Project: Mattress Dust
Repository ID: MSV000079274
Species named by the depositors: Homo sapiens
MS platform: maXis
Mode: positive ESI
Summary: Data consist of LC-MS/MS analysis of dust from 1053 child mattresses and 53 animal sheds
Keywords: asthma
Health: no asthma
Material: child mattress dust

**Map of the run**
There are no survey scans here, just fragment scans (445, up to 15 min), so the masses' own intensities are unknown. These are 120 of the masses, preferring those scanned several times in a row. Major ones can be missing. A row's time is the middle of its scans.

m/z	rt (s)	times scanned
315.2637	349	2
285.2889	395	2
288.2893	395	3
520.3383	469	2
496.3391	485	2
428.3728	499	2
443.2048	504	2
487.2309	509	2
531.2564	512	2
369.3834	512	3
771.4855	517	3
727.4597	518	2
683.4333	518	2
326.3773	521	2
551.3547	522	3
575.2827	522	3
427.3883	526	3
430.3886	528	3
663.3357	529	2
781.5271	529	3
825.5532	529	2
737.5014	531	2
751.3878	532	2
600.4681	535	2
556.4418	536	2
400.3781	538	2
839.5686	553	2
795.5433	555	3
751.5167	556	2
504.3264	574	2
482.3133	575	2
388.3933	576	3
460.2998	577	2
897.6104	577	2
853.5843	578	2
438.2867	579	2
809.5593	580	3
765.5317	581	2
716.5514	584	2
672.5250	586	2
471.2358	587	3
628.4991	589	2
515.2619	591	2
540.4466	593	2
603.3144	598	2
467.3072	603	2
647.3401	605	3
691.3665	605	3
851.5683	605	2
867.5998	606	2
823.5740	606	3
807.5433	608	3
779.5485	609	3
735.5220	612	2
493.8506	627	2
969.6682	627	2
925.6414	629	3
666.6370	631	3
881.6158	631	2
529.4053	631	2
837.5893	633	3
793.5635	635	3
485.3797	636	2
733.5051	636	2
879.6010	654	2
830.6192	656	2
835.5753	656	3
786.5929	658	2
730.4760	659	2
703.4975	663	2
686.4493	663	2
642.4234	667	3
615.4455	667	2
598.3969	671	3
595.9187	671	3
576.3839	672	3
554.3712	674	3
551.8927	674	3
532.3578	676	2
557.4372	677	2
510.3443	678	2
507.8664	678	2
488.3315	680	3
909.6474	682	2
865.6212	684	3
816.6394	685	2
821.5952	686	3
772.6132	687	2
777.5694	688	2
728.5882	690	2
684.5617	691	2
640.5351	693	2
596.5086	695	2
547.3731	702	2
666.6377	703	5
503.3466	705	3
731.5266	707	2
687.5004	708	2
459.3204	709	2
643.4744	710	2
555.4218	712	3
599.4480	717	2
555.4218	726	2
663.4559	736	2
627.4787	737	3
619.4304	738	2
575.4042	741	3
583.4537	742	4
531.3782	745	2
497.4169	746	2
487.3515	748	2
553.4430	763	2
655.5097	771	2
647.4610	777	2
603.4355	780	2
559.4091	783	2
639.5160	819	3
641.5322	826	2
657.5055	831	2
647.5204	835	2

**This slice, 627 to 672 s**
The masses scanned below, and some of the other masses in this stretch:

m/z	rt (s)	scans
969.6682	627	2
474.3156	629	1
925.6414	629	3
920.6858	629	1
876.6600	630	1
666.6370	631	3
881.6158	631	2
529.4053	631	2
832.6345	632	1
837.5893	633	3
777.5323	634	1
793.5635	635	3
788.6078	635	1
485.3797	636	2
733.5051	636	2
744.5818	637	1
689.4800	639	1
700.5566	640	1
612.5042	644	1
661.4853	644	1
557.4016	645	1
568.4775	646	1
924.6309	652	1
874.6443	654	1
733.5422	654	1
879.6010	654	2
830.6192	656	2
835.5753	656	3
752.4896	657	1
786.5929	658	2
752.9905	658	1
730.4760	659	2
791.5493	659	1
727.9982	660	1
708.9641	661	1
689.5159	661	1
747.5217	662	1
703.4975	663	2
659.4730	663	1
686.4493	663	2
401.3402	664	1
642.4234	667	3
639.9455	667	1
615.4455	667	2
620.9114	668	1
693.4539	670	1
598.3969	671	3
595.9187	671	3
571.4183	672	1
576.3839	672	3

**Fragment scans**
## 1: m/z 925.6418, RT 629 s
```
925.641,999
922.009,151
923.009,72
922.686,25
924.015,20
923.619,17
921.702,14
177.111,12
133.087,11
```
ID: Best ion formula, uncertain: C46H94NaO16+. This ion alone may not settle the call.

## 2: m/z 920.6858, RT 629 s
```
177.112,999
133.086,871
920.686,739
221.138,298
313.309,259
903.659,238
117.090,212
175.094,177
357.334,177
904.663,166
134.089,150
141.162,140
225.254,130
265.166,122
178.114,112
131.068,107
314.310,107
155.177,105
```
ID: Likely formula C46H94O16 ([M+NH4]+, ion C46H98NO16+).
Ranked candidates for C46H94O16 [M+NH4]+:
CCCCCCCCCCCCCCCCOCCOCCOCCOCCOCCOCCOCCOCCOCCOCCOCCOCCOCCOCCOCCO 22%
none of these 78%
Peak assignments:
117.090: C6H13O2+
133.086: C6H13O3+
155.177: C11H23+
177.112: C8H17O4+
221.138: C10H21O5+
265.166: C12H25O6+
313.309: C20H41O2+
357.334: C22H45O3+
903.659: C46H95O16+
904.663: C45H94NO16+
920.686: C46H98NO16+ (precursor)

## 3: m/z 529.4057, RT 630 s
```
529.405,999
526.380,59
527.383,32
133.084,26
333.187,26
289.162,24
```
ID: Best ion formula, uncertain: C28H58NaO7+. This ion alone may not settle the call.

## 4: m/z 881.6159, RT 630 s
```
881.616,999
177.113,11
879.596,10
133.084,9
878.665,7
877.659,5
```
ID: The ion is C44H90NaO15+. This ion alone may not settle the call.

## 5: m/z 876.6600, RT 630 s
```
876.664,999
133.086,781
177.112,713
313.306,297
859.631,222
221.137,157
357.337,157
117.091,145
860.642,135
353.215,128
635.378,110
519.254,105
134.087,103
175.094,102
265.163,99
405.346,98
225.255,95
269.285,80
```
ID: Tentatively CCCCCCCCCCCCCCCCOCCOCCOCCOCCOCCOCCOCCOCCOCCOCCOCCOCCOCCOCCO or a related isomer (C44H90O15, [M+NH4]+).
Ranked candidates for C44H90O15 [M+NH4]+:
CCCCCCCCCCCCCCCCOCCOCCOCCOCCOCCOCCOCCOCCOCCOCCOCCOCCOCCOCCO 33%
none of these 67%
Peak assignments:
117.091: C6H13O2+
133.086: C6H13O3+
177.112: C8H17O4+
221.137: C10H21O5+
225.255: C16H33+
265.163: C12H25O6+
269.285: C18H37O+
313.306: C20H41O2+
353.215: C16H33O8+
357.337: C22H45O3+
635.378: C28H59O15+
859.631: C44H91O15+
876.664: C44H94NO15+ (precursor)

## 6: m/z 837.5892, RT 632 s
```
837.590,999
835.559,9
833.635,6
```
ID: Best ion formula, uncertain: C42H86NaO14+. This ion alone may not settle the call.

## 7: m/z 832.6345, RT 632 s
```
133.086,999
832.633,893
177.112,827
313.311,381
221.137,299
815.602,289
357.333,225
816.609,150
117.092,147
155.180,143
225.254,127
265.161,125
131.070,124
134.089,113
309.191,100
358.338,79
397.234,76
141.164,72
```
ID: Likely formula C42H86O14 ([M+NH4]+, ion C42H90NO14+).
Ranked candidates for C42H86O14 [M+NH4]+:
CCCCCCCCCCCCCCCCOCCOCCOCCOCCOCCOCCOCCOCCOCCOCCOCCOCCOCCO 26%
none of these 74%
Peak assignments:
117.092: C6H13O2+
131.070: C6H11O3+
133.086: C6H13O3+
141.164: C10H21+
155.180: C11H23+
177.112: C8H17O4+
221.137: C10H21O5+
309.191: C14H29O7+
313.311: C20H41O2+
357.333: C22H45O3+
397.234: C25H33O4+
815.602: C42H87O14+
816.609: C41H86NO14+
832.633: C42H90NO14+ (precursor)

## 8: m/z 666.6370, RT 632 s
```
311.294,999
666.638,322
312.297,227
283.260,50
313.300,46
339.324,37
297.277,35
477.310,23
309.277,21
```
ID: Best ion formula, uncertain: C42H84NO4+.
Peak assignments:
283.260: C18H35O2+
311.294: C20H39O2+
666.638: C42H84NO4+ (precursor)

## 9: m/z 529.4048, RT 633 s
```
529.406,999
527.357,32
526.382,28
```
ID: Best ion formula, uncertain: C28H58NaO7+. This ion alone may not settle the call.

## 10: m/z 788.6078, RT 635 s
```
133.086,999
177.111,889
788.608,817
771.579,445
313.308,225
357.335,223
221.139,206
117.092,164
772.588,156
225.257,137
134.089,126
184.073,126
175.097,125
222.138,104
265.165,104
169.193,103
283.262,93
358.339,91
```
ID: Tentatively CCCCCCCCCCCCCCCCOCCOCCOCCOCCOCCOCCOCCOCCOCCOCCOCCOCCO or a related isomer (C40H82O13, [M+NH4]+).
Ranked candidates for C40H82O13 [M+NH4]+:
CCCCCCCCCCCCCCCCOCCOCCOCCOCCOCCOCCOCCOCCOCCOCCOCCOCCO 35%
CCCCCCCCCCCCC(CC)COCCOCCOCCOCCOCCOCCOCCOCCOCCOCCOCCOCCO 3%
none of these 62%
Peak assignments:
117.092: C6H13O2+
133.086: C6H13O3+
175.097: C8H15O4+
177.111: C8H17O4+
221.139: C10H21O5+
225.257: C16H33+
265.165: C12H25O6+
283.262: C18H35O2+
313.308: C20H41O2+
357.335: C22H45O3+
771.579: C40H83O13+
788.608: C40H86NO13+ (precursor)

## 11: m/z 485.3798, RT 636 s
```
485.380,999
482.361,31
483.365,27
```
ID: Best ion formula, uncertain: C26H54NaO6+. This ion alone may not settle the call.

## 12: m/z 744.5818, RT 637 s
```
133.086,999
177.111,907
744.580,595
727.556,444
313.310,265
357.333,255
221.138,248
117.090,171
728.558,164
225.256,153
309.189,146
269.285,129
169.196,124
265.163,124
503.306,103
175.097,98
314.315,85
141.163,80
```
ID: Likely formula C38H78O12 ([M+NH4]+, ion C38H82NO12+).
Ranked candidates for C38H78O12 [M+NH4]+:
CCCCCCCCCCCCCCCCOCCOCCOCCOCCOCCOCCOCCOCCOCCOCCOCCO 43%
none of these 57%
Peak assignments:
117.090: C6H13O2+
133.086: C6H13O3+
141.163: C10H21+
169.196: C12H25+
175.097: C8H15O4+
177.111: C8H17O4+
221.138: C10H21O5+
225.256: C16H33+
265.163: C12H25O6+
269.285: C18H37O+
309.189: C14H29O7+
313.310: C20H41O2+
357.333: C22H45O3+
503.306: C22H47O12+
727.556: C38H79O12+
744.580: C38H82NO12+ (precursor)

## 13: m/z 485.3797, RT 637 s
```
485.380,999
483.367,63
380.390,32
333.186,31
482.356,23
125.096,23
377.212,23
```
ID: Best ion formula, uncertain: C26H54NaO6+. This ion alone may not settle the call.

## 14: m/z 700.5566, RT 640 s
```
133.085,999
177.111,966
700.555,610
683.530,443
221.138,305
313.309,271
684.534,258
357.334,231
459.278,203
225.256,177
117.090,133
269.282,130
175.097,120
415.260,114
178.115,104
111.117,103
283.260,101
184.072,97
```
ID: Likely formula C36H74O11 ([M+NH4]+, ion C36H78NO11+). Class: Organooxygen compounds.
Ranked candidates for C36H74O11 [M+NH4]+:
CCCCCCCCCCCCCCCCOCCOCCOCCOCCOCCOCCOCCOCCOCCOCCO 44%
none of these 56%
Peak assignments:
111.117: C8H15+
117.090: C6H13O2+
133.085: C6H13O3+
175.097: C8H15O4+
177.111: C8H17O4+
221.138: C10H21O5+
225.256: C16H33+
269.282: C18H37O+
283.260: C18H35O2+
313.309: C20H41O2+
357.334: C22H45O3+
459.278: C20H43O11+
683.530: C36H75O11+
700.555: C36H78NO11+ (precursor)

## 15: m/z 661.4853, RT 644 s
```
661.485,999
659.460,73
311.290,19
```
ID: The ion is C34H70NaO10+. This ion alone may not settle the call.

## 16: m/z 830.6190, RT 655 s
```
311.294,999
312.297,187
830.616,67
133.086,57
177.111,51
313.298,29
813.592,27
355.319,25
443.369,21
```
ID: [M+NH4]+ of C42H84O14; probably CCCCCCCCCCCCCCCCCC(=O)OCCOCCOCCOCCOCCOCCOCCOCCOCCOCCOCCOCCO or a near isomer. Class: Fatty Acyls.
Peak assignments:
133.086: C6H13O3+
177.111: C8H17O4+
311.294: C20H39O2+
830.616: C42H88NO14+ (precursor)

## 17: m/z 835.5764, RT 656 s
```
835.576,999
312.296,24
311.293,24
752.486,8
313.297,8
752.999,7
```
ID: Comes out with scan 16, and together they fit one molecule, C42H84O14, as [M+NH4]+ there and [M+Na]+ here. So this ion is probably C42H84NaO14+.

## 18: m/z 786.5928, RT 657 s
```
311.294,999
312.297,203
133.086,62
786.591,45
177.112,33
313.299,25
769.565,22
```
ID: Tentatively CCCCCCCCCCCCCCCCCC(=O)OCCOCCOCCOCCOCCOCCOCCOCCOCCOCCOCCO or a related isomer (C40H80O13, [M+NH4]+). Class: Fatty Acyls.
Peak assignments:
133.086: C6H13O3+
311.294: C20H39O2+
786.591: C40H84NO13+ (precursor)

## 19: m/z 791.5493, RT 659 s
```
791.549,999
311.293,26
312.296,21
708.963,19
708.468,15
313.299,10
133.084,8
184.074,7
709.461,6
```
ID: Comes out with scan 18, and together they fit one molecule, C40H80O13, as [M+NH4]+ there and [M+Na]+ here. So this ion is probably C40H80NaO13+.

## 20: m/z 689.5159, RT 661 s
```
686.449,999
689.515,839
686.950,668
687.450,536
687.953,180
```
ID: The ion is C36H74NaO10+. This ion alone may not settle the call. Much of the strong signal is not assigned to this ion.

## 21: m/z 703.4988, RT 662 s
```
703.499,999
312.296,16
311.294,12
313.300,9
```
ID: Best ion formula, uncertain: C36H72NaO11+.

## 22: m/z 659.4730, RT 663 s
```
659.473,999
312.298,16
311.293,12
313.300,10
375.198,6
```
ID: Best ion formula, uncertain: C34H68NaO10+. A better scan would help confirm this.

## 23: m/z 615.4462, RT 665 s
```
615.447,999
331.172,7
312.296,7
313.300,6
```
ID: Best ion formula, uncertain: C32H64NaO9+. This ion alone may not settle the call.

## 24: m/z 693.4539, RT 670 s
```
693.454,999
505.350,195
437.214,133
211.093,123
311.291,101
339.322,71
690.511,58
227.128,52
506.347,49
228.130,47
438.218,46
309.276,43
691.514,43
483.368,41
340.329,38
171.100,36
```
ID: Best ion formula, uncertain: C37H66NaO10+.
Peak assignments:
211.093: C9H16NaO4+
311.291: C20H39O2+
339.322: C22H43O2+
437.214: C21H34NaO8+
693.454: C37H66NaO10+ (precursor)

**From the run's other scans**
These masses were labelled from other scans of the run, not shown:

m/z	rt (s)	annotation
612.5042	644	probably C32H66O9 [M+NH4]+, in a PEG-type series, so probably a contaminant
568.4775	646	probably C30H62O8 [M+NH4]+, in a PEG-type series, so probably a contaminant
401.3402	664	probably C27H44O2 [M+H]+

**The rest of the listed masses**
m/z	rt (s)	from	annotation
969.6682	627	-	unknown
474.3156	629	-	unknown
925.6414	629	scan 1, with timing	probably [M+Na]+ of the molecule that gives 920.6858 (C46H94O16), in a PEG-type series, so probably a contaminant
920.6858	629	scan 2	probably C46H94O16 [M+NH4]+, in a PEG-type series, so probably a contaminant
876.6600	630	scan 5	tentatively CCCCCCCCCCCCCCCCOCCOCCOCCOCCOCCOCCOCCOCCOCCOCCOCCOCCOCCOCCO or an isomer, C44H90O15 [M+NH4]+, usually a lab contaminant
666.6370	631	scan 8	tentatively C42H84NO4+
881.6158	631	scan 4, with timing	probably [M+Na]+ of the molecule that gives 876.6600 (C44H90O15), usually a lab contaminant
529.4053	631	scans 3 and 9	tentatively C28H58NaO7+
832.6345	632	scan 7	probably C42H86O14 [M+NH4]+, in a PEG-type series, so probably a contaminant
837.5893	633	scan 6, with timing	probably [M+Na]+ of the molecule that gives 832.6345 (C42H86O14), in a PEG-type series, so probably a contaminant
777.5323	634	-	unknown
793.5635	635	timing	probably [M+Na]+ of the molecule that gives 788.6078 (C40H82O13), usually a lab contaminant
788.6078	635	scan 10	tentatively CCCCCCCCCCCCCCCCOCCOCCOCCOCCOCCOCCOCCOCCOCCOCCOCCOCCO or an isomer, C40H82O13 [M+NH4]+, usually a lab contaminant
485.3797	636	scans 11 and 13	tentatively C26H54NaO6+
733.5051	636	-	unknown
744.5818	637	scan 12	probably C38H78O12 [M+NH4]+, in a PEG-type series, so probably a contaminant
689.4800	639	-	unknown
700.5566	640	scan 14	probably C36H74O11 [M+NH4]+, in a PEG-type series, so probably a contaminant
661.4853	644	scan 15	probably C34H70NaO10+
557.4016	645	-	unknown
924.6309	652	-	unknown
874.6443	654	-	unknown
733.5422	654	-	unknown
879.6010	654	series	likely an ethoxylated polymer, one of a series with steps of C2H4O
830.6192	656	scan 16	likely CCCCCCCCCCCCCCCCCC(=O)OCCOCCOCCOCCOCCOCCOCCOCCOCCOCCOCCOCCO or an isomer, C42H84O14 [M+NH4]+, usually a lab contaminant
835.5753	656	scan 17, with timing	probably [M+Na]+ of the molecule that gives 830.6192 (C42H84O14), usually a lab contaminant
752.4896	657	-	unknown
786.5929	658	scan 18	tentatively CCCCCCCCCCCCCCCCCC(=O)OCCOCCOCCOCCOCCOCCOCCOCCOCCOCCOCCO or an isomer, C40H80O13 [M+NH4]+, usually a lab contaminant
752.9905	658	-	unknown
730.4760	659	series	likely an ethoxylated polymer, one of a series with steps of C2H4O
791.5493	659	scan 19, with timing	probably [M+Na]+ of the molecule that gives 786.5929 (C40H80O13), usually a lab contaminant
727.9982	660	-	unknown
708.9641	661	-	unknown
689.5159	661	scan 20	probably C36H74NaO10+ (the spectrum may be mixed)
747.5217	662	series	likely an ethoxylated polymer, one of a series with steps of C2H4O
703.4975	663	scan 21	tentatively C36H72NaO11+, in a PEG-type series, so probably a contaminant
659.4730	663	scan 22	tentatively C34H68NaO10+, in a PEG-type series, so probably a contaminant
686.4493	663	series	likely an ethoxylated polymer, one of a series with steps of C2H4O
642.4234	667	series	likely an ethoxylated polymer, one of a series with steps of C2H4O
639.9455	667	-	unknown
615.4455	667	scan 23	tentatively C32H64NaO9+, in a PEG-type series, so probably a contaminant
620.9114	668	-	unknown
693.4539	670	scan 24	tentatively C37H66NaO10+
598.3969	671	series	likely an ethoxylated polymer, one of a series with steps of C2H4O
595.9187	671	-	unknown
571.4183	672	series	likely an ethoxylated polymer, one of a series with steps of C2H4O
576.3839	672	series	likely an ethoxylated polymer, one of a series with steps of C2H4O

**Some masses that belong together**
- At 629 s, 2 masses probably come from one molecule, C46H94O16, in a PEG-type series, so probably a contaminant: 920.6858 [M+NH4]+ and 925.6414 [M+Na]+.
- At 630 s, 2 masses probably come from one molecule, tentatively CCCCCCCCCCCCCCCCOCCOCCOCCOCCOCCOCCOCCOCCOCCOCCOCCOCCOCCOCCO or an isomer (C44H90O15), usually a lab contaminant: 876.6600 [M+NH4]+ and 881.6158 [M+Na]+.
- At 632 s, 2 masses probably come from one molecule, C42H86O14, in a PEG-type series, so probably a contaminant: 832.6345 [M+NH4]+ and 837.5893 [M+Na]+.
- At 635 s, 2 masses probably come from one molecule, tentatively CCCCCCCCCCCCCCCCOCCOCCOCCOCCOCCOCCOCCOCCOCCOCCOCCOCCO or an isomer (C40H82O13), usually a lab contaminant: 788.6078 [M+NH4]+ and 793.5635 [M+Na]+.
- At 656 s, 2 masses probably come from one molecule, likely CCCCCCCCCCCCCCCCCC(=O)OCCOCCOCCOCCOCCOCCOCCOCCOCCOCCOCCOCCO or an isomer (C42H84O14), usually a lab contaminant: 830.6192 [M+NH4]+ and 835.5753 [M+Na]+.
- At 658 s, 2 masses probably come from one molecule, tentatively CCCCCCCCCCCCCCCCCC(=O)OCCOCCOCCOCCOCCOCCOCCOCCOCCOCCOCCO or an isomer (C40H80O13), usually a lab contaminant: 786.5929 [M+NH4]+ and 791.5493 [M+Na]+.